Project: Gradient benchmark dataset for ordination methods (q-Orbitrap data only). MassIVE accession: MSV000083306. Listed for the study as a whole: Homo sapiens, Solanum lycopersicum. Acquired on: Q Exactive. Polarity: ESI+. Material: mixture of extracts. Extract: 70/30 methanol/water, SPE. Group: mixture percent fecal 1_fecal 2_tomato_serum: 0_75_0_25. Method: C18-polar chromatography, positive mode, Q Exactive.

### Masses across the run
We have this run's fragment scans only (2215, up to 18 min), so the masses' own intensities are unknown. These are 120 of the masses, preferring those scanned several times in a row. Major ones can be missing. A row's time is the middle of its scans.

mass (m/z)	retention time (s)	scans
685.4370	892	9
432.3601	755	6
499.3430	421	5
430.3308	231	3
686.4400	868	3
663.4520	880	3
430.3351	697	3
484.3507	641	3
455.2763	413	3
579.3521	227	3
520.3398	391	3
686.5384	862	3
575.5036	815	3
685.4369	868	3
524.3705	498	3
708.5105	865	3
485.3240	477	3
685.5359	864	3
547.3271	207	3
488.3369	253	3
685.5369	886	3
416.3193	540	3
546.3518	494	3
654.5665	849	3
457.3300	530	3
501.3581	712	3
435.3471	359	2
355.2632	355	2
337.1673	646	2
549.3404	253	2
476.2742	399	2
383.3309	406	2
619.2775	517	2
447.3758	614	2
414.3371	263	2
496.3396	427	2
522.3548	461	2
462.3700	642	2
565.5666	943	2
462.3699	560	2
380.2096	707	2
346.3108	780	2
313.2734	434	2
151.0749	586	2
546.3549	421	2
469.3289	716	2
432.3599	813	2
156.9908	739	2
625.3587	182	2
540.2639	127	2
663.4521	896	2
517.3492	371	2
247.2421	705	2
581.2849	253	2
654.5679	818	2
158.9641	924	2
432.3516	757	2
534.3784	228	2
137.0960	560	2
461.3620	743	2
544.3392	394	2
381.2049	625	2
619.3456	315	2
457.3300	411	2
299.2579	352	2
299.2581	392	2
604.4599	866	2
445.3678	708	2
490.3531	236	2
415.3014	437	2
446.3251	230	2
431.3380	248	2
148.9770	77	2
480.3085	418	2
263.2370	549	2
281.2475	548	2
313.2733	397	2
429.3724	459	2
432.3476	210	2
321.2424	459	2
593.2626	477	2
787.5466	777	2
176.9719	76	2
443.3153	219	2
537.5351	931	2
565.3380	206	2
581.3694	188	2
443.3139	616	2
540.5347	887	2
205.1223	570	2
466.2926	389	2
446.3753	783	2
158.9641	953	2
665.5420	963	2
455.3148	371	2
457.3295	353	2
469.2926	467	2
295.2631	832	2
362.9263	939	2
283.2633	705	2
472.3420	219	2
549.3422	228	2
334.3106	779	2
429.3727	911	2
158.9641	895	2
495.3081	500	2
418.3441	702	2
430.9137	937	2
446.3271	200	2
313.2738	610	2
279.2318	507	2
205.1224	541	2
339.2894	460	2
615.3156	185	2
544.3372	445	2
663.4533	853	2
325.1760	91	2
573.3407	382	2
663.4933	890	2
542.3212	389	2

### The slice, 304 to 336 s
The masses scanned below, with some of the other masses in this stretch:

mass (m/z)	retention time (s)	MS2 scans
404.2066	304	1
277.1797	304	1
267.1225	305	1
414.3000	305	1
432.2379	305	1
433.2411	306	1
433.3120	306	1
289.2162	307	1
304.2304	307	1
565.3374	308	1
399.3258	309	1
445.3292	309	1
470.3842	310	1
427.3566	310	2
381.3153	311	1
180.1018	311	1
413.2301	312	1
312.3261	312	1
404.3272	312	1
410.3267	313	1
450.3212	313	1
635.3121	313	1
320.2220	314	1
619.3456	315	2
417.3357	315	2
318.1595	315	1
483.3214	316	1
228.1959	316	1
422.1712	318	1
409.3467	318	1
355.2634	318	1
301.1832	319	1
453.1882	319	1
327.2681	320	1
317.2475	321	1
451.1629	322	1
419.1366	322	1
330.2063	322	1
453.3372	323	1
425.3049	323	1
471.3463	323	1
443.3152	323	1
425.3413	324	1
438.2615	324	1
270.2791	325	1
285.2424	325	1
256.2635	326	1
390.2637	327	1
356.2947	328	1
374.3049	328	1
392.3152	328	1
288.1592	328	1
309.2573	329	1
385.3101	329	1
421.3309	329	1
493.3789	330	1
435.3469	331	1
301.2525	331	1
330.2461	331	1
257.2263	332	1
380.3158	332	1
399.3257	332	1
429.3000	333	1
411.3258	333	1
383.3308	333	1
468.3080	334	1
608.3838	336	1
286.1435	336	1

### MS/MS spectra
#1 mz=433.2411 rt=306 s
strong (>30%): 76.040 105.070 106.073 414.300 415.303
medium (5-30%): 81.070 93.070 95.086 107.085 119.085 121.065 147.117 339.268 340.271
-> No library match. Formula: undetermined. By mass alone: 147.117 C11H15+, 121.065 C8H9O+, 119.085 C9H11+, 107.085 C8H11+, 105.070 C8H9+, 95.086 C7H11+, 93.070 C7H9+, 81.070 C6H9+, 76.040 C2H6NO2+.

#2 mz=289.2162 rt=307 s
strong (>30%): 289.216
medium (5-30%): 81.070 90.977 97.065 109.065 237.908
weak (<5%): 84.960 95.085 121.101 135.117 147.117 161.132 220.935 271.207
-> Ion C19H29O2+, likely [M+H]+ of C19H28O2; structure open. (p = 0.88).
Fragment ions: 81.070 C6H9+; 95.085 C7H11+ (C12H18O2 lost); 97.065 C6H9O+ (C13H20O lost); 109.065 C7H9O+ (C12H20O lost); 121.101 C9H13+ (C10H16O2 lost); 135.117 C10H15+ (C9H14O2 lost); 147.117 C11H15+ (C8H14O2 lost); 161.132 C12H17+ (C7H12O2 lost); 289.216 precursor
Possible structures for C19H28O2 [M+H]+ (probability): boldenone-m, CC12C=CC(=O)CC1CCC1C2CCC2(C)C(O)CCC12, p=0.24; CC12CCC3C(CCC4CC(O)CCC43C)C1=CC(=O)C2, p=0.18; CC12CC(=O)C=C1CCC1C2CCC2(C)C1CCC2(C)O, p=0.07; Benorterone, CC12CCC(=O)C=C1CC1C2CCC2(C)C1CCC2(C)O, p=0.06; other, p=0.45

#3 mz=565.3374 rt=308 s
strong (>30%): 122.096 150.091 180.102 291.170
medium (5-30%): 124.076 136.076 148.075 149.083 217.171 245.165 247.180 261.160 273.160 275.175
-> Best ion formula, uncertain: C32H45N4O5+. (p = 0.74).
Fragment ions: 122.096 C8H12N+; 124.076 C7H10NO+; 136.076 C8H10NO+; 148.075 C9H10NO+; 149.083 C9H11NO+•; 150.091 C9H12NO+; 180.102 C10H14NO2+; 245.165 C15H21N2O+; 247.180 C15H23N2O+; 261.160 C15H21N2O2+; 273.160 C16H21N2O2+; 275.175 C16H23N2O2+; 291.170 C16H23N2O3+

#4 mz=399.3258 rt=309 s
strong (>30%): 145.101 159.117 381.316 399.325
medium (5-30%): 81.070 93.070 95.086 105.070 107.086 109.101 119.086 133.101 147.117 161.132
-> Composition C27H43O2+; not identified further. (p = 1.00).
Fragment ions: 81.070 C6H9+; 93.070 C7H9+; 95.086 C7H11+; 105.070 C8H9+; 107.086 C8H11+; 109.101 C8H13+; 119.086 C9H11+; 133.101 C10H13+; 145.101 C11H13+; 147.117 C11H15+; 159.117 C12H15+; 161.132 C12H17+; 381.316 C27H41O+ (H2O lost); 399.325 precursor

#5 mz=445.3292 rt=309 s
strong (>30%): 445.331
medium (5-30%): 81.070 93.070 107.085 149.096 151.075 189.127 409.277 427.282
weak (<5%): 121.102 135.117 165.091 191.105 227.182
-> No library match. Tentative formulas, best first: C26H46NaO4+, score 0.08. By mass alone: 165.091 C10H13O2+, 149.096 C10H13O+, 135.117 C10H15+, 121.102 C9H13+, 107.085 C8H11+, 93.070 C7H9+, 81.070 C6H9+.

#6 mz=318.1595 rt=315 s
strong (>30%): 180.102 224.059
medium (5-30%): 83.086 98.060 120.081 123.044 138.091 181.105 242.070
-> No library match. Formula: undetermined. By mass alone: 138.091 C8H12NO+, 123.044 C7H7O2+, 120.081 C8H10N+, 98.060 C5H8NO+, 83.086 C6H11+.

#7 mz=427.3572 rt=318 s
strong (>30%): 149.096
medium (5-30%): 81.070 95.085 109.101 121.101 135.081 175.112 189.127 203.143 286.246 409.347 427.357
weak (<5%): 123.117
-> Composition C29H47O2+; not identified further. (p = 0.99).
Fragment ions: 81.070 C6H9+; 95.085 C7H11+; 109.101 C8H13+; 121.101 C9H13+; 123.117 C9H15+; 135.081 C9H11O+; 149.096 C10H13O+; 175.112 C12H15O+; 189.127 C13H17O+; 203.143 C14H19O+; 409.347 C29H45O+ (H2O lost); 427.357 precursor

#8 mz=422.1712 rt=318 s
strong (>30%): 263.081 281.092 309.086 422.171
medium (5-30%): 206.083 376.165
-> Ion C23H24N3O5+, likely [M+H]+ of C23H23N3O5; structure open. (p = 0.88).
Fragment ions: 206.083 C14H10N2+•; 263.081 C16H11N2O2+ (C7H13NO3 lost); 281.092 C16H13N2O3+ (C7H11NO2 lost); 309.086 C17H13N2O4+ (C6H11NO lost); 376.165 C22H22N3O3+ (CH2O2 lost); 422.171 precursor
Possible structures for C23H23N3O5 [M+H]+ (probability): CC(C)CC(NC(=O)c1cc2c([nH]c3ccccc32)c(-c2ccc(CO)o2)n1)C(=O)O (in silico), p=0.11; CCC(C)C(NC(=O)c1cc2c([nH]c3ccccc32)c(-c2ccc(CO)o2)n1)C(=O)O (in silico), p=0.08; other, p=0.81

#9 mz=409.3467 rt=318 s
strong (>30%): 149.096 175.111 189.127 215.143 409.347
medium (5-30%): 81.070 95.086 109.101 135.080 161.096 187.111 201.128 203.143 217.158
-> Best ion formula, uncertain: C29H45O+. (p = 0.76).
Fragment ions: 81.070 C6H9+; 95.086 C7H11+; 109.101 C8H13+; 135.080 C9H11O+; 149.096 C10H13O+; 161.096 C11H13O+; 175.111 C12H15O+; 187.111 C13H15O+; 189.127 C13H17O+; 201.128 C14H17O+; 203.143 C14H19O+; 215.143 C15H19O+ (C14H26 lost); 217.158 C15H21O+ (C14H24 lost); 409.347 precursor

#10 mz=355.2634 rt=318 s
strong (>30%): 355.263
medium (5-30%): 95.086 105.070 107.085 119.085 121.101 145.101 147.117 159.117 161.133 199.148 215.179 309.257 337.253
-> Composition C24H35O2+; not identified further. (p = 1.00).
Fragment ions: 95.086 C7H11+; 105.070 C8H9+; 107.085 C8H11+; 119.085 C9H11+; 121.101 C9H13+; 145.101 C11H13+; 147.117 C11H15+; 159.117 C12H15+ (C12H20O2 lost); 161.133 C12H17+ (C12H18O2 lost); 199.148 C15H19+ (C9H16O2 lost); 215.179 C16H23+ (C8H12O2 lost); 309.257 C23H33+ (CH2O2 lost); 337.253 C24H33O+ (H2O lost); 355.263 precursor

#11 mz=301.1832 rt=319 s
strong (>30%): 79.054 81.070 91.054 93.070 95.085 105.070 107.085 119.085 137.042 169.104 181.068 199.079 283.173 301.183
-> The ion is best explained as C16H29O3S+.
Fragment ions: 79.054 C6H7+; 81.070 C6H9+; 91.054 C7H7+; 93.070 C7H9+; 95.085 C7H11+; 105.070 C8H9+; 107.085 C8H11+ (C8H18O3S lost); 119.085 C9H11+; 137.042 C8H9S+; 169.104 C10H17S+ (C6H12O3 lost); 199.079 C10H15O2S+ (C6H14O lost); 283.173 C16H27O2S+ (H2O lost); 301.183 precursor

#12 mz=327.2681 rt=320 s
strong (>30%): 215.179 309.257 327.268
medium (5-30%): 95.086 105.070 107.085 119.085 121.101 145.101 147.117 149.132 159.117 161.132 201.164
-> Composition C23H35O+; not identified further. (p = 0.96).
Fragment ions: 95.086 C7H11+; 105.070 C8H9+; 107.085 C8H11+; 119.085 C9H11+; 121.101 C9H13+; 145.101 C11H13+ (C12H22O lost); 147.117 C11H15+ (C12H20O lost); 149.132 C11H17+ (C12H18O lost); 159.117 C12H15+ (C11H20O lost); 161.132 C12H17+ (C11H18O lost); 201.164 C15H21+ (C8H14O lost); 215.179 C16H23+ (C7H12O lost); 309.257 C23H33+ (H2O lost); 327.268 precursor

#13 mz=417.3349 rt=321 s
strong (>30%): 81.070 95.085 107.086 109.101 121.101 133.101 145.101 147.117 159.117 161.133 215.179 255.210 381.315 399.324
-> Level 4: C27H45O3+.
Fragment ions: 81.070 C6H9+; 95.085 C7H11+; 107.086 C8H11+; 109.101 C8H13+; 121.101 C9H13+; 133.101 C10H13+; 145.101 C11H13+; 147.117 C11H15+; 159.117 C12H15+; 161.133 C12H17+; 215.179 C16H23+; 255.210 C19H27+ (C8H18O3 lost); 381.315 C27H41O+ (2 H2O lost); 399.324 C27H43O2+ (H2O lost)

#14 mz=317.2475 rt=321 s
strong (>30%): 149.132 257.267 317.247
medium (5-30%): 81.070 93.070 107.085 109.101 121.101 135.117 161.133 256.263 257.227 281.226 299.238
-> Composition C21H33O2+; not identified further. (p = 1.00).
Fragment ions: 81.070 C6H9+; 93.070 C7H9+; 107.085 C8H11+; 109.101 C8H13+; 121.101 C9H13+ (C12H20O2 lost); 135.117 C10H15+ (C11H18O2 lost); 149.132 C11H17+ (C10H16O2 lost); 161.133 C12H17+ (C9H16O2 lost); 257.227 C19H29+ (C2H4O2 lost); 281.226 C21H29+ (2 H2O lost); 299.238 C21H31O+ (H2O lost); 317.247 precursor
Possible structures for C21H32O2 [M+H]+ (probability): CC(=O)C1=CCC2C3CCC4CC(O)CCC4(C)C3CCC12C, p=0.23; CC(=O)C1CC(=O)C2C3CCC4CCCCC4(C)C3CCC12C, p=0.03; other, p=0.74

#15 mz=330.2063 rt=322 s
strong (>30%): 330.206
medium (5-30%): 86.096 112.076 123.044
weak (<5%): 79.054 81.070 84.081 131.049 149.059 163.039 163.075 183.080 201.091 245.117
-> Ion C20H28NO3+, likely [M+H]+ of C20H27NO3; structure open. (p = 0.78). Likely class: Piperidines.
Fragment ions: 79.054 C6H7+; 81.070 C6H9+; 84.081 C5H10N+; 86.096 C5H12N+; 112.076 C6H10NO+; 123.044 C7H7O2+; 131.049 C9H7O+ (C11H21NO2 lost); 149.059 C9H9O2+ (C11H19NO lost); 163.039 C9H7O3+ (C11H21N lost); 163.075 C10H11O2+ (C10H17NO lost); 183.080 C13H11O+ (C7H17NO2 lost); 201.091 C13H13O2+ (C7H15NO lost); 245.117 C15H17O3+ (C5H11N lost); 330.206 precursor
Possible structures for C20H27NO3 [M+H]+ (probability): O=C(C=CC=CCCCCc1ccc(O)c(O)c1)N1CCCCC1 (in silico), p=0.18; other, p=0.82

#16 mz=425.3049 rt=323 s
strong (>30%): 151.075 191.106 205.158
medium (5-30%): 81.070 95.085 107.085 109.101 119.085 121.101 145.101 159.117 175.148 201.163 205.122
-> Composition C28H41O3+; not identified further. (p = 1.00). Likely class: Prenol lipids.
Fragment ions: 81.070 C6H9+; 95.085 C7H11+; 107.085 C8H11+; 109.101 C8H13+; 119.085 C9H11+; 121.101 C9H13+; 145.101 C11H13+; 151.075 C9H11O2+; 159.117 C12H15+; 175.148 C13H19+; 191.106 C12H15O2+; 201.163 C15H21+; 205.122 C13H17O2+; 205.158 C14H21O+

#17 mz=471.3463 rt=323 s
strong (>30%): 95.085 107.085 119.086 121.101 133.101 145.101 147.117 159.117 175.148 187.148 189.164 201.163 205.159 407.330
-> Ion C30H47O4+, likely [M+H]+ of C30H46O4; structure open. (p = 0.94).
Fragment ions: 95.085 C7H11+; 107.085 C8H11+; 119.086 C9H11+; 121.101 C9H13+; 133.101 C10H13+; 145.101 C11H13+; 147.117 C11H15+; 159.117 C12H15+; 175.148 C13H19+; 187.148 C14H19+; 189.164 C14H21+; 201.163 C15H21+; 205.159 C14H21O+; 407.330 C29H43O+ (CH2O2 + H2O lost)
Possible structures for C30H46O4 [M+H]+ (probability): C=C(C)C1CCC2(C(=O)O)CCC3(C)C(CCC4C5(C)CCC(=O)C(C)(C)C5C(O)CC43C)C12, p=0.10; Gypsogenin, CC1(C)CCC2(C(=O)O)CCC3(C)C(=CCC4C5(C)CCC(O)C(C)(C=O)C5CCC43C)C2C1, p=0.07; other, p=0.83

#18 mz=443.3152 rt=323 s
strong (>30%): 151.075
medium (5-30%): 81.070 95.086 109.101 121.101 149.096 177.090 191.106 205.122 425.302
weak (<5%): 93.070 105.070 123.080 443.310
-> Composition C28H43O4+; not identified further. (p = 0.99). Likely class: Prenol lipids.
Fragment ions: 81.070 C6H9+; 93.070 C7H9+; 95.086 C7H11+; 105.070 C8H9+; 109.101 C8H13+; 121.101 C9H13+; 123.080 C8H11O+; 149.096 C10H13O+; 151.075 C9H11O2+; 177.090 C11H13O2+; 191.106 C12H15O2+; 205.122 C13H17O2+; 443.310 precursor

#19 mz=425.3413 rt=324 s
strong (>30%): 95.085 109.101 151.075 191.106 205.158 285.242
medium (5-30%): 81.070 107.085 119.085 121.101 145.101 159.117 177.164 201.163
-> Composition C29H45O2+; not identified further. (p = 1.00).
Fragment ions: 81.070 C6H9+; 95.085 C7H11+; 107.085 C8H11+; 109.101 C8H13+; 119.085 C9H11+; 121.101 C9H13+; 145.101 C11H13+; 151.075 C9H11O2+; 159.117 C12H15+; 177.164 C13H21+; 191.106 C12H15O2+; 201.163 C15H21+; 205.158 C14H21O+
Possible structures for C29H44O2 [M+H]+ (probability): CC1(C)CCC2=C(C1)C1CCC3C4(C)CCC(=O)C(C)(C)C4CCC3(C)C1(C)CC2=O (in silico), p=0.11; alpha-Tocotrienol, CC(C)=CCCC(C)=CCCC(C)=CCCC1(C)CCc2c(C)c(O)c(C)c(C)c2O1, p=0.09; other, p=0.80

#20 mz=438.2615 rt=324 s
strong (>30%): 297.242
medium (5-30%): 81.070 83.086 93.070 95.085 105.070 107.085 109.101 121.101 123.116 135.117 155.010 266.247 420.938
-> Lipid: LPE 15:1 (C20H40NO7P, [M+H]+).
Fragment ions: 81.070 C6H9+; 83.086 C6H11+; 93.070 C7H9+; 95.085 C7H11+; 105.070 C8H9+; 107.085 C8H11+; 109.101 C8H13+; 121.101 C9H13+; 123.116 C9H15+; 135.117 C10H15+; 155.010 C3H8O5P+; 266.247 C17H32NO+ (C3H9O6P lost); 297.242 C18H33O3+ (C2H8NO4P lost)

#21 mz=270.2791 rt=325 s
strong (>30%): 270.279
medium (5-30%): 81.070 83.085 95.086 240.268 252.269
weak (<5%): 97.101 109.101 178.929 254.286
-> Composition C17H36NO+; not identified further. (p = 1.00).
Fragment ions: 81.070 C6H9+; 83.085 C6H11+ (C11H25NO lost); 95.086 C7H11+; 97.101 C7H13+ (C10H23NO lost); 109.101 C8H13+; 240.268 C16H34N+ (CH2O lost); 252.269 C17H34N+ (H2O lost); 270.279 precursor

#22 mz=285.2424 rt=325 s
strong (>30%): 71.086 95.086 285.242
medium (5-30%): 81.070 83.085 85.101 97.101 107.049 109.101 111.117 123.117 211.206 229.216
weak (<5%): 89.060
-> Composition C17H33O3+; not identified further. (p = 1.00).
Fragment ions: 71.086 C5H11+; 81.070 C6H9+; 83.085 C6H11+; 85.101 C6H13+; 95.086 C7H11+ (C10H22O3 lost); 97.101 C7H13+ (C10H20O3 lost); 107.049 C7H7O+; 109.101 C8H13+ (C9H20O3 lost); 111.117 C8H15+ (C9H18O3 lost); 123.117 C9H15+ (C8H18O3 lost); 211.206 C14H27O+ (C3H6O2 lost); 229.216 C14H29O2+ (C3H4O lost); 285.242 precursor

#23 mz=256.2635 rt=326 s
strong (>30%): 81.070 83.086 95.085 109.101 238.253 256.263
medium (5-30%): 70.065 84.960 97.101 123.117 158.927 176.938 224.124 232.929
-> Ion C16H34NO+, likely [M+H]+ of C16H33NO; structure open. (p = 0.77).
Fragment ions: 70.065 C4H8N+ (C12H26O lost); 81.070 C6H9+; 83.086 C6H11+ (C10H23NO lost); 95.085 C7H11+; 97.101 C7H13+ (C9H21NO lost); 109.101 C8H13+; 123.117 C9H15+; 238.253 C16H32N+ (H2O lost); 256.263 precursor
Possible structures for C16H33NO [M+H]+ (probability): CCCCCCCCCCCC=CCC(N)CO (in silico), p=0.09; 16-aminohexadecan-2-one, CC(=O)CCCCCCCCCCCCCCN, p=0.06; other, p=0.85

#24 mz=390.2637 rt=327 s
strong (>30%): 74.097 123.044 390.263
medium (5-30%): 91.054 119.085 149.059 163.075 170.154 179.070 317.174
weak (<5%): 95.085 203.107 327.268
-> Composition C23H36NO4+; not identified further. (p = 0.97).
Fragment ions: 74.097 C4H12N+; 91.054 C7H7+; 95.085 C7H11+; 119.085 C9H11+; 123.044 C7H7O2+; 149.059 C9H9O2+; 163.075 C10H11O2+; 170.154 C10H20NO+; 179.070 C10H11O3+; 203.107 C13H15O2+ (C10H21NO2 lost); 317.174 C19H25O4+ (C4H11N lost); 390.263 precursor

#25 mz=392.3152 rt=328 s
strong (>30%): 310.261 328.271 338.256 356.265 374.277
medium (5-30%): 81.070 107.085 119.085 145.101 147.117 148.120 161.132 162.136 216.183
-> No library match. Formula: undetermined. By mass alone: 161.132 C12H17+, 147.117 C11H15+, 145.101 C11H13+, 119.085 C9H11+, 107.085 C8H11+, 81.070 C6H9+.

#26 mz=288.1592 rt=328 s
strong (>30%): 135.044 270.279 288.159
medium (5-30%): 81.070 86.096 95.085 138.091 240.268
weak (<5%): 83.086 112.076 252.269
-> Ion C17H22NO3+, likely [M+H]+ of C17H21NO3; structure open. (p = 0.95). Likely class: Benzodioxoles.
Fragment ions: 81.070 C6H9+; 83.086 C6H11+; 86.096 C5H12N+; 95.085 C7H11+ (C10H11NO3 lost); 112.076 C6H10NO+ (C11H12O2 lost); 135.044 C8H7O2+ (C9H15NO lost); 138.091 C8H12NO+ (C9H10O2 lost); 288.159 precursor

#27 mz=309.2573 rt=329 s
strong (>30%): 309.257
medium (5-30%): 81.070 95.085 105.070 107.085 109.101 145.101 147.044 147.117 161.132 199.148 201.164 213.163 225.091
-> Best ion formula, uncertain: C23H33+. This ion alone may not settle the call. (p = 0.78).
Fragment ions: 81.070 C6H9+; 95.085 C7H11+; 105.070 C8H9+; 107.085 C8H11+; 109.101 C8H13+; 145.101 C11H13+ (C12H20 lost); 147.117 C11H15+ (C12H18 lost); 161.132 C12H17+ (C11H16 lost); 199.148 C15H19+ (C8H14 lost); 201.164 C15H21+ (C8H12 lost); 213.163 C16H21+ (C7H12 lost); 309.257 precursor

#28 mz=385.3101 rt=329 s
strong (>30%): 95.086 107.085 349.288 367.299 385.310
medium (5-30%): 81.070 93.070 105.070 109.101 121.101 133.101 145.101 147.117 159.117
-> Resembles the [M+H-H2O]+ spectrum of 9-acetyl-17-hydroxy-10,14-dimethyl-20-oxahexacyclo[11.9.0.0<2,10>.0<4,9>.0<14, 19>.0<19,21>]docosane (CC(=O)C12CCCCC1CC1C3CC4OC45CC(O)CCC5(C)C3CCC12C, m/z 369.2788); the precursor differs by +CH4. That gives C26H41O2+. The link is tentative.
Fragment ions: 81.070 C6H9+; 93.070 C7H9+; 95.086 C7H11+; 105.070 C8H9+; 107.085 C8H11+; 109.101 C8H13+; 121.101 C9H13+; 133.101 C10H13+; 145.101 C11H13+; 147.117 C11H15+; 159.117 C12H15+; 349.288 C26H37+ (2 H2O lost); 367.299 C26H39O+ (H2O lost); 385.310 precursor

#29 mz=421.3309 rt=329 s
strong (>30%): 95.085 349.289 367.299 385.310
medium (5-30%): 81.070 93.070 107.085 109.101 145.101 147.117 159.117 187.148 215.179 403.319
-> Composition C26H45O4+; not identified further. (p = 1.00). Likely class: Steroids and steroid derivatives.
Fragment ions: 81.070 C6H9+; 93.070 C7H9+; 95.085 C7H11+; 107.085 C8H11+; 109.101 C8H13+; 145.101 C11H13+; 147.117 C11H15+; 159.117 C12H15+; 187.148 C14H19+; 215.179 C16H23+; 349.289 C26H37+; 367.299 C26H39O+ (3 H2O lost); 385.310 C26H41O2+ (2 H2O lost); 403.319 C26H43O3+ (H2O lost)

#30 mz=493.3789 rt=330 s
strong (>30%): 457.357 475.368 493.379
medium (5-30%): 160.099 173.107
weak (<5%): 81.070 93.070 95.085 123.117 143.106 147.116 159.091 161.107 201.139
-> Composition C32H49N2O2+; not identified further. (p = 0.99). Likely class: Steroids and steroid derivatives.
Fragment ions: 81.070 C6H9+; 93.070 C7H9+; 95.085 C7H11+; 123.117 C9H15+; 143.106 C8H15O2+; 147.116 C11H15+; 159.091 C10H11N2+; 160.099 C10H12N2+•; 161.107 C10H13N2+; 173.107 C11H13N2+; 201.139 C13H17N2+; 457.357 C32H45N2+ (2 H2O lost); 475.368 C32H47N2O+ (H2O lost); 493.379 precursor

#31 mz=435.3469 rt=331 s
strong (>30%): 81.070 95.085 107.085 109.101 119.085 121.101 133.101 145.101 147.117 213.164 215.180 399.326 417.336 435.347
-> Composition C27H47O4+; not identified further. (p = 0.99). Likely class: Steroids and steroid derivatives.
Fragment ions: 81.070 C6H9+; 95.085 C7H11+; 107.085 C8H11+; 109.101 C8H13+; 119.085 C9H11+; 121.101 C9H13+; 133.101 C10H13+; 145.101 C11H13+; 147.117 C11H15+; 213.164 C16H21+; 215.180 C16H23+; 399.326 C27H43O2+ (2 H2O lost); 417.336 C27H45O3+ (H2O lost); 435.347 precursor

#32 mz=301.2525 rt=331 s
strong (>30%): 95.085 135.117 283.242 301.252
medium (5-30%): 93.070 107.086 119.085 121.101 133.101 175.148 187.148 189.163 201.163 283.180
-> Composition C21H33O+; not identified further. (p = 1.00). Likely class: Steroids and steroid derivatives.
Fragment ions: 93.070 C7H9+; 95.085 C7H11+; 107.086 C8H11+ (C13H22O lost); 119.085 C9H11+ (C12H22O lost); 121.101 C9H13+ (C12H20O lost); 133.101 C10H13+ (C11H20O lost); 135.117 C10H15+ (C11H18O lost); 175.148 C13H19+ (C8H14O lost); 187.148 C14H19+ (C7H14O lost); 189.163 C14H21+ (C7H12O lost); 201.163 C15H21+ (C6H12O lost); 283.242 C21H31+ (H2O lost); 301.252 precursor

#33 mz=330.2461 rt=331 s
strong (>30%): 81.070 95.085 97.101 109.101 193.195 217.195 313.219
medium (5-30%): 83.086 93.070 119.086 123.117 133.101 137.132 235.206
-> Level 4: C18H36NO2S+.
Fragment ions: 81.070 C6H9+; 83.086 C6H11+; 93.070 C7H9+; 95.085 C7H11+; 97.101 C7H13+; 109.101 C8H13+; 119.086 C9H11+; 123.117 C9H15+; 133.101 C10H13+; 137.132 C10H17+ (C8H19NO2S lost); 193.195 C14H25+ (C4H11NO2S lost); 217.195 C16H25+; 235.206 C16H27O+; 313.219 C18H33O2S+ (NH3 lost)

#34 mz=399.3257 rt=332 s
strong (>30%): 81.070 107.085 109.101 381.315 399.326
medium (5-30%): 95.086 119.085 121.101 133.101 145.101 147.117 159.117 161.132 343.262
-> Composition C27H43O2+; not identified further. (p = 1.00). Likely class: Steroids and steroid derivatives.
Fragment ions: 81.070 C6H9+; 95.086 C7H11+; 107.085 C8H11+; 109.101 C8H13+; 119.085 C9H11+; 121.101 C9H13+; 133.101 C10H13+; 145.101 C11H13+; 147.117 C11H15+; 159.117 C12H15+; 161.132 C12H17+; 343.262 C23H35O2+ (C4H8 lost); 381.315 C27H41O+ (H2O lost); 399.326 precursor

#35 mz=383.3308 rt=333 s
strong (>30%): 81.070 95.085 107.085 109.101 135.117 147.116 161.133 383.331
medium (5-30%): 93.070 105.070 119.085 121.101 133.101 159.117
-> Composition C27H43O+; not identified further. (p = 1.00).
Fragment ions: 81.070 C6H9+; 93.070 C7H9+; 95.085 C7H11+; 105.070 C8H9+; 107.085 C8H11+; 109.101 C8H13+; 119.085 C9H11+; 121.101 C9H13+; 133.101 C10H13+; 135.117 C10H15+; 147.116 C11H15+; 159.117 C12H15+; 161.133 C12H17+; 383.331 precursor

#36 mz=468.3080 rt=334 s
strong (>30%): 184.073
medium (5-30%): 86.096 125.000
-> LPC 14:0, C22H46NO7P, [M+H]+ (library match).
Fragment ions: 86.096 C5H12N+; 125.000 C2H6O4P+; 184.073 C5H15NO4P+

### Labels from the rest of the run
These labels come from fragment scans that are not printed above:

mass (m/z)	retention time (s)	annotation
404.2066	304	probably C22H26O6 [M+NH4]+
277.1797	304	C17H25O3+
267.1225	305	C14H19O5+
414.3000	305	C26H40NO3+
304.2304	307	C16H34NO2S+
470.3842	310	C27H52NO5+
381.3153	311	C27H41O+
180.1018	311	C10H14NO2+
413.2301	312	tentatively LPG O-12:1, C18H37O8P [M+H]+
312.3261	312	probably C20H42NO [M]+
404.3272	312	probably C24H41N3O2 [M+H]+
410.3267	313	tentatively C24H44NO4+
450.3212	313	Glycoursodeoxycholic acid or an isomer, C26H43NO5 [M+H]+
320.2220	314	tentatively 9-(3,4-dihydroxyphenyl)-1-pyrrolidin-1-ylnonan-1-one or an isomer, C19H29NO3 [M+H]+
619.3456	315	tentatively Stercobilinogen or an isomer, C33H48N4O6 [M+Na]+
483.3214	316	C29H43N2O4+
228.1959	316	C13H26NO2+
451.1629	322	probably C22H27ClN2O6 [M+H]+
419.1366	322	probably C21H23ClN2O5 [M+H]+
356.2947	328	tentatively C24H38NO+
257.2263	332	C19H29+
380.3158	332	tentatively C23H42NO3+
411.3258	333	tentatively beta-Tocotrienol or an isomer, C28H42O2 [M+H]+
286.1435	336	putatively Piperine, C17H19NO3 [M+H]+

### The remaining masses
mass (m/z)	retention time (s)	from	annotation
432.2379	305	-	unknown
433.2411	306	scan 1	unknown
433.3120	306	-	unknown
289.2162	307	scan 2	probably C19H28O2 [M+H]+
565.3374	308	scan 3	tentatively C32H45N4O5+
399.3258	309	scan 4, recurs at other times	C27H43O2+ (perhaps background, or a peak's tail)
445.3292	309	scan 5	unknown
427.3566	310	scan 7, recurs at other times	C29H47O2+ (perhaps background, or a peak's tail)
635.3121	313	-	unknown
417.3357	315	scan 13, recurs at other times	C27H45O3+ (perhaps background, or a peak's tail)
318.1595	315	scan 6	unknown
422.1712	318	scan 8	probably C23H23N3O5 [M+H]+
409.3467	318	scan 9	tentatively C29H45O+
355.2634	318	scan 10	C24H35O2+
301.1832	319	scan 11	C16H29O3S+
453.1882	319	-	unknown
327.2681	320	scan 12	C23H35O+
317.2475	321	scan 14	C21H33O2+
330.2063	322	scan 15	probably C20H27NO3 [M+H]+
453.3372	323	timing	probably [M+H-H2O]+ of the molecule that gives 471.3463 (C30H46O4)
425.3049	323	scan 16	C28H41O3+
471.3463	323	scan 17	probably C30H46O4 [M+H]+
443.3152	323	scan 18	C28H43O4+
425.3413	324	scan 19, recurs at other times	C29H45O2+ (perhaps background, or a peak's tail)
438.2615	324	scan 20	LPE 15:1, C20H40NO7P [M+H]+
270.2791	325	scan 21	C17H36NO+
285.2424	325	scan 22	C17H33O3+
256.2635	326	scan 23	probably C16H33NO [M+H]+
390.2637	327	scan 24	C23H36NO4+
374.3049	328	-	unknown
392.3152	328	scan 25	unknown
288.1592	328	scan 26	probably C17H21NO3 [M+H]+
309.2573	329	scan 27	tentatively C23H33+
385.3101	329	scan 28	C26H41O2+
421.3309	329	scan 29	C26H45O4+
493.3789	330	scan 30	C32H49N2O2+
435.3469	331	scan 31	C27H47O4+
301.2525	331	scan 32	C21H33O+
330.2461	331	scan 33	C18H36NO2S+
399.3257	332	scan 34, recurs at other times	C27H43O2+ (perhaps background, or a peak's tail)
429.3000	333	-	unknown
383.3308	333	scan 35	C27H43O+
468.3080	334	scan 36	putatively LPC 14:0, C22H46NO7P [M+H]+
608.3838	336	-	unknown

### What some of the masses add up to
- At 323 s, 2 masses probably come from one molecule, C30H46O4: 471.3463 [M+H]+ and 453.3372 [M+H-H2O]+.